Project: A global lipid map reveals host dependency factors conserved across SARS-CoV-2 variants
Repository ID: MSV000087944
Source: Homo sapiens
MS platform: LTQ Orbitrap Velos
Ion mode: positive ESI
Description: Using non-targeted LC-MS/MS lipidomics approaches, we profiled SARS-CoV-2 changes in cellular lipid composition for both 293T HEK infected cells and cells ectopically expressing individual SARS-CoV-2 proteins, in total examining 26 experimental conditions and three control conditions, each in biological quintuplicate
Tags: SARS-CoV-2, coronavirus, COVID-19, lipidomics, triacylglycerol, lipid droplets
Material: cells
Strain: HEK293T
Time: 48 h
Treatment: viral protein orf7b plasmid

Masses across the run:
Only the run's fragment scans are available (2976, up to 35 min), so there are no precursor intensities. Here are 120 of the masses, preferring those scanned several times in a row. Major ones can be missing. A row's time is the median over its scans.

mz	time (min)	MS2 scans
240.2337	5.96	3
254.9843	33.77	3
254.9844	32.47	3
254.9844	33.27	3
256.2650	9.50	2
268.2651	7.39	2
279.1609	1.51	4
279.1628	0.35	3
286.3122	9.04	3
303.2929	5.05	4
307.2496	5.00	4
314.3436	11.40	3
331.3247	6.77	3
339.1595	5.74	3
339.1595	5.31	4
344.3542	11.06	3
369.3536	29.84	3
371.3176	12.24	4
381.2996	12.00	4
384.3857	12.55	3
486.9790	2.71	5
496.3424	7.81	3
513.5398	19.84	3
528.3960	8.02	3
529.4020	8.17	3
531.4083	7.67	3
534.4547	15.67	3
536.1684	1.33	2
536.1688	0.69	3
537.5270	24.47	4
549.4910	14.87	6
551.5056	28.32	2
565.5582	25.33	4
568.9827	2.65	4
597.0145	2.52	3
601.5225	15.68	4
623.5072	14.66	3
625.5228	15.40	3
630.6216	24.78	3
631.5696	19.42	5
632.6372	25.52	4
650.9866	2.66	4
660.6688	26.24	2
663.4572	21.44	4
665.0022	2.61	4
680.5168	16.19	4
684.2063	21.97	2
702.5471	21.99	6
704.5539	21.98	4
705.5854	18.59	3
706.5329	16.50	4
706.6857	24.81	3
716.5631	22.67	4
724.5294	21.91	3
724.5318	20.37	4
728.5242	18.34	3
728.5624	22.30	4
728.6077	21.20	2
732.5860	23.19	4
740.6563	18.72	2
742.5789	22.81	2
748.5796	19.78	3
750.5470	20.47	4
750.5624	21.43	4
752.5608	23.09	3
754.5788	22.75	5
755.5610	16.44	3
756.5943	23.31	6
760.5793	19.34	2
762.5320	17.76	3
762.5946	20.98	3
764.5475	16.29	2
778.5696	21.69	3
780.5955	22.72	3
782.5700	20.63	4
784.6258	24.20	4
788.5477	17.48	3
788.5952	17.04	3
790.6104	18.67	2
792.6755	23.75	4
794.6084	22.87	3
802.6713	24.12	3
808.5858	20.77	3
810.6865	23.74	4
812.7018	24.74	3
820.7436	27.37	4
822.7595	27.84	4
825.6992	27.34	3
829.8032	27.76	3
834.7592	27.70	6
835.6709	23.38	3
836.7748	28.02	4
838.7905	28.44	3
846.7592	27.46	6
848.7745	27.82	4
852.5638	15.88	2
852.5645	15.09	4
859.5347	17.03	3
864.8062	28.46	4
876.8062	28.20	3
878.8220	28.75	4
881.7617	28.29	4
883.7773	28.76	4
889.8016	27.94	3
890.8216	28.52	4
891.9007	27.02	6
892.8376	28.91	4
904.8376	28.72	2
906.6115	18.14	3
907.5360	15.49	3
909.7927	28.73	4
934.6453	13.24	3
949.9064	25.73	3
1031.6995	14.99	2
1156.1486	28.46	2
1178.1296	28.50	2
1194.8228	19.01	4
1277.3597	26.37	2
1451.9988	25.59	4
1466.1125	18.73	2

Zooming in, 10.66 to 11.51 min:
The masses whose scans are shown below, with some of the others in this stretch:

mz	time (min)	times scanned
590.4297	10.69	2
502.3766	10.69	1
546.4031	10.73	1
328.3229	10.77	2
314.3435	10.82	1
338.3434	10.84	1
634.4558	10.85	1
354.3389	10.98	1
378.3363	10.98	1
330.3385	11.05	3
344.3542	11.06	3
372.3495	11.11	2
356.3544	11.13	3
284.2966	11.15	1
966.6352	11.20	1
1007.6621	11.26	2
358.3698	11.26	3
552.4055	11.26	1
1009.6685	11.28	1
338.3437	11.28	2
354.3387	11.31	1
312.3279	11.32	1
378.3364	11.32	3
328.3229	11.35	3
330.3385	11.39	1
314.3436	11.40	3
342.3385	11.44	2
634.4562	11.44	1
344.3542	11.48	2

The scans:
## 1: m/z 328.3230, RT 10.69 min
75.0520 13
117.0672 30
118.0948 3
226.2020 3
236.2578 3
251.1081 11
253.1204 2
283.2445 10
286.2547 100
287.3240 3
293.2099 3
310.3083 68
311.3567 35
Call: Best ion formula, uncertain: C20H42NO2+. Much of the strong signal is not assigned to this ion.

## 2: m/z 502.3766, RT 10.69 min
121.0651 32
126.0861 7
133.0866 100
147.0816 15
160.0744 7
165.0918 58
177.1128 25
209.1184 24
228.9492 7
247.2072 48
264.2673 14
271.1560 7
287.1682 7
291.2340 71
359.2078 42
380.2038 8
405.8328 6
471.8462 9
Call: Tentatively CCCCCCCCCc1ccc(OCCOCCOCCOCCOCCOCCO)cc1 or a related isomer (C27H48O7, [M+NH4]+). Class: Benzene and substituted derivatives.
Possible structures for C27H48O7 [M+NH4]+ (probability): CCCCCCCCCc1ccc(OCCOCCOCCOCCOCCOCCO)cc1 (0.37); CCCCCCC(C)(C)c1ccc(OCCOCCOCCOCCOCCOCCO)cc1 (0.29); CCC(C)CCC(CC)c1ccc(OCCOCCOCCOCCOCCOCCO)cc1 (0.04); other (0.30)
Annotated peaks: 359.2078 = C18H31O7+; 271.1560 = C14H23O5+; 247.2072 = C17H27O+; 209.1184 = C12H17O3+; 165.0918 = C10H13O2+; 147.0816 = C10H11O+; 121.0651 = C8H9O+

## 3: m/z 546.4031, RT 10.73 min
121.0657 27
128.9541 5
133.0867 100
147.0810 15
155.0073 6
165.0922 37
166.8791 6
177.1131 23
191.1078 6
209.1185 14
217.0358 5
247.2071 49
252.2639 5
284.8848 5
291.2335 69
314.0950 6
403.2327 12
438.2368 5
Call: Tentatively CCCCCCCCCc1ccc(OCCOCCOCCOCCOCCOCCOCCO)cc1 or a related isomer (C29H52O8, [M+NH4]+).
Possible structures for C29H52O8 [M+NH4]+ (probability): CCCCCCCCCc1ccc(OCCOCCOCCOCCOCCOCCOCCO)cc1 (0.21); CCCCCCC(C)(C)c1ccc(OCCOCCOCCOCCOCCOCCOCCO)cc1 (0.17); other (0.62)
Annotated peaks: 291.2335 = C19H31O2+; 247.2071 = C17H27O+; 217.0358 = C8H9O7+; 209.1185 = C12H17O3+; 191.1078 = C12H15O2+; 165.0922 = C10H13O2+; 147.0810 = C10H11O+; 121.0657 = C8H9O+

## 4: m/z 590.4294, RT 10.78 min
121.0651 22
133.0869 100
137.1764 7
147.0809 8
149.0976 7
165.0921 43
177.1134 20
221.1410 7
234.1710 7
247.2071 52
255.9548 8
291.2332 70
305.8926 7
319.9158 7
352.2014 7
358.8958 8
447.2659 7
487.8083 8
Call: Tentatively CCCCCCCCCc1ccc(OCCOCCOCCOCCOCCOCCOCCOCCO)cc1 or a related isomer (C31H56O9, [M+NH4]+).
Possible structures for C31H56O9 [M+NH4]+ (probability): CCCCCCCCCc1ccc(OCCOCCOCCOCCOCCOCCOCCOCCO)cc1 (0.33); CCC(C)CCC(CC)c1ccc(OCCOCCOCCOCCOCCOCCOCCOCCO)cc1 (0.04); CCCCCCC(C)(C)c1ccc(OCCOCCOCCOCCOCCOCCOCCOCCO)cc1 (0.04); CCCCC(CCCC)c1ccc(OCCOCCOCCOCCOCCOCCOCCOCCO)cc1 (0.03); other (0.56)
Annotated peaks: 291.2332 = C19H31O2+; 247.2071 = C17H27O+; 234.1710 = C11H24NO4+; 165.0921 = C10H13O2+; 149.0976 = C10H13O+; 147.0809 = C10H11O+; 121.0651 = C8H9O+

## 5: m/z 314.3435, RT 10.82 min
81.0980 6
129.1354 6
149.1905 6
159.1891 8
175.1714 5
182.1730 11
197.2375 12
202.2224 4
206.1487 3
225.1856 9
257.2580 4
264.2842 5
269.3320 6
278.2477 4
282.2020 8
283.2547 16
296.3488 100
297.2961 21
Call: Best ion formula, uncertain: C20H44NO+. A better scan would help confirm this. Much of the strong signal is not assigned to this ion.

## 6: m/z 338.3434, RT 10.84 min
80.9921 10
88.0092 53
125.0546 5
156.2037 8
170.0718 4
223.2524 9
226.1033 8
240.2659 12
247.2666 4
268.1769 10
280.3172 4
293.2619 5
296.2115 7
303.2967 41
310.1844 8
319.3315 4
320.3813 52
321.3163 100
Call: Best ion formula, uncertain: C22H44NO+. Much of the strong signal is not assigned to this ion.

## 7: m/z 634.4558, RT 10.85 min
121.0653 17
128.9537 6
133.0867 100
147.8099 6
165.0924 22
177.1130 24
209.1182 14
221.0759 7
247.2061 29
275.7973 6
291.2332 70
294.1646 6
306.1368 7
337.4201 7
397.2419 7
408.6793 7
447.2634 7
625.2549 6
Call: [M+NH4]+ of C33H60O10: Nonoxynol-9, CCCCCCCCCc1ccc(OCCOCCOCCOCCOCCOCCOCCOCCOCCO)cc1, or an isomer much like it.
Possible structures for C33H60O10 [M+NH4]+ (probability): Nonoxynol-9, CCCCCCCCCc1ccc(OCCOCCOCCOCCOCCOCCOCCOCCOCCO)cc1 (0.31); CCC(C)CC(C)(CC)c1ccc(OCCOCCOCCOCCOCCOCCOCCOCCOCCO)cc1 (0.06); CCC(C)CCC(CC)c1ccc(OCCOCCOCCOCCOCCOCCOCCOCCOCCO)cc1 (0.05); CCCCCCC(C)(C)c1ccc(OCCOCCOCCOCCOCCOCCOCCOCCOCCO)cc1 (0.04); other (0.54)
Annotated peaks: 291.2332 = C19H31O2+; 247.2061 = C17H27O+; 209.1182 = C12H17O3+; 177.1130 = C8H17O4+; 165.0924 = C10H13O2+; 133.0867 = C6H13O3+; 121.0653 = C8H9O+

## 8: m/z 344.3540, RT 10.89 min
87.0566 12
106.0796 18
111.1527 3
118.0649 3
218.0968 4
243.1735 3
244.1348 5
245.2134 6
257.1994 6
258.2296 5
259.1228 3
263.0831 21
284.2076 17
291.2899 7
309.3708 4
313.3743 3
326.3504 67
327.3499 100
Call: Best ion formula, uncertain: C21H46NO2+. Much of the strong signal is not assigned to this ion.

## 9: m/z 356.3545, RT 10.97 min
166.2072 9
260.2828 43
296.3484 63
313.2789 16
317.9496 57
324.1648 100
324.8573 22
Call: Best ion formula, uncertain: C22H46NO2+. Much of the strong signal is not assigned to this ion.

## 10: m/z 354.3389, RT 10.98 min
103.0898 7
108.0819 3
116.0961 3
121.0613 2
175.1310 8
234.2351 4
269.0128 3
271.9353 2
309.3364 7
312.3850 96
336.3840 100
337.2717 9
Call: Composition C22H44NO2+; not identified further. A better scan would help confirm this. Much of the strong signal is not assigned to this ion.

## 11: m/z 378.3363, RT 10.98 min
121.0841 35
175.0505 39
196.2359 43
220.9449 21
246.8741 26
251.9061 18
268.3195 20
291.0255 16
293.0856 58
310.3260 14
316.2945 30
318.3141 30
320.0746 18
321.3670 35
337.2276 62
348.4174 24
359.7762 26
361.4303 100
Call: Composition C22H45NNaO2+; not identified further. This ion alone may not settle the call. Much of the strong signal is not assigned to this ion.

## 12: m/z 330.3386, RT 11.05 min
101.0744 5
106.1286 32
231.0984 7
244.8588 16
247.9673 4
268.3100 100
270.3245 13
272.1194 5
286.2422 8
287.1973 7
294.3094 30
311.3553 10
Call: Composition C20H44NO2+; not identified further. Much of the strong signal is not assigned to this ion.

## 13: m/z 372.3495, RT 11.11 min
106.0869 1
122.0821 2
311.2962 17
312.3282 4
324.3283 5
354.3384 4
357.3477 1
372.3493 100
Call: C22H46NO3+; most likely C22H45NO3 as [M+H]+. No structure assigned.
Possible structures for C22H45NO3 [M+H]+ (probability): N,N-bis(2-hydroxyethyl)octadecanamide, CCCCCCCCCCCCCCCCCC(=O)N(CCO)CCO (0.17); 2-(2-hydroxyethylamino)ethyl octadecanoate, CCCCCCCCCCCCCCCCCC(=O)OCCNCCO (0.07); other (0.76)
Annotated peaks: 372.3493 = C22H46NO3+ precursor; 354.3384 = C22H44NO2+; 324.3283 = C21H42NO+; 312.3282 = C20H42NO+; 311.2962 = C20H39O2+; 122.0821 = C4H12NO3+; 106.0869 = C4H12NO2+

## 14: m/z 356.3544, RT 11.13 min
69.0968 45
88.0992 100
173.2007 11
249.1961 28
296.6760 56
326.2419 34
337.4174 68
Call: Composition C22H46NO2+; not identified further. Much of the strong signal is not assigned to this ion.

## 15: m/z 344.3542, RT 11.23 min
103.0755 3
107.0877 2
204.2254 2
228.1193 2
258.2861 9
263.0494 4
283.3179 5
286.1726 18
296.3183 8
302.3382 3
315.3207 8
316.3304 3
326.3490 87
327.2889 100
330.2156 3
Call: Composition C21H46NO2+; not identified further. A better scan would help confirm this. Much of the strong signal is not assigned to this ion.

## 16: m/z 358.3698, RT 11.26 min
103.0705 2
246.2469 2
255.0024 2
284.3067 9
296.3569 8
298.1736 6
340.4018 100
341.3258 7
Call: Best ion formula, uncertain: C22H48NO2+.

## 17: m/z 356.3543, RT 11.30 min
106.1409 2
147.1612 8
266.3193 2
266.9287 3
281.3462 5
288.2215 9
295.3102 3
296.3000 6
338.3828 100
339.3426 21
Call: Composition C22H46NO2+; not identified further. Much of the strong signal is not assigned to this ion.

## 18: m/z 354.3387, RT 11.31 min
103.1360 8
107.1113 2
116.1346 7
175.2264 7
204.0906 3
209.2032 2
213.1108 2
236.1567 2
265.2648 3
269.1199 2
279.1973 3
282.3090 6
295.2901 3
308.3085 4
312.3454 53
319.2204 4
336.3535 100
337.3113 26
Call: Best ion formula, uncertain: C22H44NO2+. Much of the strong signal is not assigned to this ion.

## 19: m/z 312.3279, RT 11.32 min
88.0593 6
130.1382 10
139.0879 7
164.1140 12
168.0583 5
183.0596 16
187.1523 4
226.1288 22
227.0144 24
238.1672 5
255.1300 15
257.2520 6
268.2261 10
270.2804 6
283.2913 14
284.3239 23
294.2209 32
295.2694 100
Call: Best ion formula, uncertain: C20H42NO+. A better scan would help confirm this. Much of the strong signal is not assigned to this ion.

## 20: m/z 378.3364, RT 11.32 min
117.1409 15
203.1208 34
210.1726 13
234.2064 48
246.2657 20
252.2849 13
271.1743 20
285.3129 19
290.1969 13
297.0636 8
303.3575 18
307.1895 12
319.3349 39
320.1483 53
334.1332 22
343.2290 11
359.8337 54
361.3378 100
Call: Composition C22H45NNaO2+; not identified further. This ion alone may not settle the call. Much of the strong signal is not assigned to this ion.

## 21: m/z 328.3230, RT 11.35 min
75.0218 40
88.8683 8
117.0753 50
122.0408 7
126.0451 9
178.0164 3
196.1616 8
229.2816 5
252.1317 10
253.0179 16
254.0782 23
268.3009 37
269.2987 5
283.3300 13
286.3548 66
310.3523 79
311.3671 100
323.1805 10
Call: Composition C20H42NO2+; not identified further. Much of the strong signal is not assigned to this ion.

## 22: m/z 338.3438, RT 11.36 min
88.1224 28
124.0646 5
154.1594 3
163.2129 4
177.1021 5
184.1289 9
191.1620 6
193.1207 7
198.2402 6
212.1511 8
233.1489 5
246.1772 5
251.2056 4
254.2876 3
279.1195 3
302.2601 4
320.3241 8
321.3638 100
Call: Best ion formula, uncertain: C22H44NO+. A better scan would help confirm this. Much of the strong signal is not assigned to this ion.

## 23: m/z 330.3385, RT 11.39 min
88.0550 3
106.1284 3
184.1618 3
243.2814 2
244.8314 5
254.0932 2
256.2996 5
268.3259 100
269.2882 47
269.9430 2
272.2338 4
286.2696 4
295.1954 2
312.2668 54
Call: Best ion formula, uncertain: C20H44NO2+. Much of the strong signal is not assigned to this ion.

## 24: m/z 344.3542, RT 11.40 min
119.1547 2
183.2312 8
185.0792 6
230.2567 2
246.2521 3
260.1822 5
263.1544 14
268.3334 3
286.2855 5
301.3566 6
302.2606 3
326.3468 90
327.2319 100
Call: Composition C21H46NO2+; not identified further. A better scan would help confirm this. Much of the strong signal is not assigned to this ion.

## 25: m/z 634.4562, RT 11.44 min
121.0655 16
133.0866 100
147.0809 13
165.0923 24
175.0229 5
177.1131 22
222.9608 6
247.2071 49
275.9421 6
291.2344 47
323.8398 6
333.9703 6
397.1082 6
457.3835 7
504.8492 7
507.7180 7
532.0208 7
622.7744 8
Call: [M+NH4]+ of C33H60O10: Nonoxynol-9, CCCCCCCCCc1ccc(OCCOCCOCCOCCOCCOCCOCCOCCOCCO)cc1, or an isomer much like it. Class: Phenol ethers.
Possible structures for C33H60O10 [M+NH4]+ (probability): Nonoxynol-9, CCCCCCCCCc1ccc(OCCOCCOCCOCCOCCOCCOCCOCCOCCO)cc1 (0.32); CCC(C)CC(C)(CC)c1ccc(OCCOCCOCCOCCOCCOCCOCCOCCOCCO)cc1 (0.06); CCC(C)CCC(CC)c1ccc(OCCOCCOCCOCCOCCOCCOCCOCCOCCO)cc1 (0.05); CCCCCCC(C)(C)c1ccc(OCCOCCOCCOCCOCCOCCOCCOCCOCCO)cc1 (0.04); other (0.53)
Annotated peaks: 291.2344 = C19H31O2+; 247.2071 = C17H27O+; 177.1131 = C8H17O4+; 165.0923 = C10H13O2+; 147.0809 = C10H11O+; 133.0866 = C6H13O3+; 121.0655 = C8H9O+

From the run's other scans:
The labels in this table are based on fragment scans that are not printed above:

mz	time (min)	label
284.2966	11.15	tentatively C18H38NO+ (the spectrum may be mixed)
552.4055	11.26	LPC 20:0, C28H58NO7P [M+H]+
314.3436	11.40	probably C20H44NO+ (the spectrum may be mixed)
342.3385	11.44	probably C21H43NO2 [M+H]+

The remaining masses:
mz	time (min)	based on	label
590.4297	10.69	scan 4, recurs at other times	tentatively CCCCCCCCCc1ccc(OCCOCCOCCOCCOCCOCCOCCOCCO)cc1 or an isomer, C31H56O9 [M+NH4]+, usually a lab contaminant (perhaps background, or a peak's tail)
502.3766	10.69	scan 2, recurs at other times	tentatively CCCCCCCCCc1ccc(OCCOCCOCCOCCOCCOCCO)cc1 or an isomer, C27H48O7 [M+NH4]+, usually a lab contaminant (perhaps background, or a peak's tail)
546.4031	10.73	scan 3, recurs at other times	tentatively CCCCCCCCCc1ccc(OCCOCCOCCOCCOCCOCCOCCO)cc1 or an isomer, C29H52O8 [M+NH4]+, usually a lab contaminant (perhaps background, or a peak's tail)
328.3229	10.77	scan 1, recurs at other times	tentatively C20H42NO2+ (the spectrum may be mixed) (perhaps background, or a peak's tail)
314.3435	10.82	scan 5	tentatively C20H44NO+ (the spectrum may be mixed)
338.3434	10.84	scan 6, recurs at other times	tentatively C22H44NO+ (the spectrum may be mixed) (perhaps background, or a peak's tail)
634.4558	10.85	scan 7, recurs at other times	Nonoxynol-9 or an isomer, C33H60O10 [M+NH4]+, usually a lab contaminant (perhaps background, or a peak's tail)
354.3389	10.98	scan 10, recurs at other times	probably C22H44NO2+ (the spectrum may be mixed) (perhaps background, or a peak's tail)
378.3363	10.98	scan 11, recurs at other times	probably C22H45NNaO2+ (the spectrum may be mixed) (perhaps background, or a peak's tail)
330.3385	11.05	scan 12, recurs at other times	probably C20H44NO2+ (the spectrum may be mixed) (perhaps background, or a peak's tail)
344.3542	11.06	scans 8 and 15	tentatively C21H46NO2+ (the spectrum may be mixed)
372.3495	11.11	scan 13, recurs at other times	probably C22H45NO3 [M+H]+ (perhaps background, or a peak's tail)
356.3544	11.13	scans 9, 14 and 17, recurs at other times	tentatively C22H46NO2+ (the spectrum may be mixed) (perhaps background, or a peak's tail)
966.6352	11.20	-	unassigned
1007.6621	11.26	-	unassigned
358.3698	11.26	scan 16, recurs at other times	tentatively C22H48NO2+ (perhaps background, or a peak's tail)
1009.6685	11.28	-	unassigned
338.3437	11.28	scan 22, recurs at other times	tentatively C22H44NO+ (the spectrum may be mixed) (perhaps background, or a peak's tail)
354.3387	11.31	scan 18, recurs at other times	tentatively C22H44NO2+ (the spectrum may be mixed) (perhaps background, or a peak's tail)
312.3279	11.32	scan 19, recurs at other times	tentatively C20H42NO+ (the spectrum may be mixed) (perhaps background, or a peak's tail)
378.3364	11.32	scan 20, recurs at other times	probably C22H45NNaO2+ (the spectrum may be mixed) (perhaps background, or a peak's tail)
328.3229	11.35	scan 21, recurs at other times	probably C20H42NO2+ (the spectrum may be mixed) (perhaps background, or a peak's tail)
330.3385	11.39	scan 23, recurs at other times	tentatively C20H44NO2+ (the spectrum may be mixed) (perhaps background, or a peak's tail)
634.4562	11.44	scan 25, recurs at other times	Nonoxynol-9 or an isomer, C33H60O10 [M+NH4]+, usually a lab contaminant (perhaps background, or a peak's tail)
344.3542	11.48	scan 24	probably C21H46NO2+ (the spectrum may be mixed)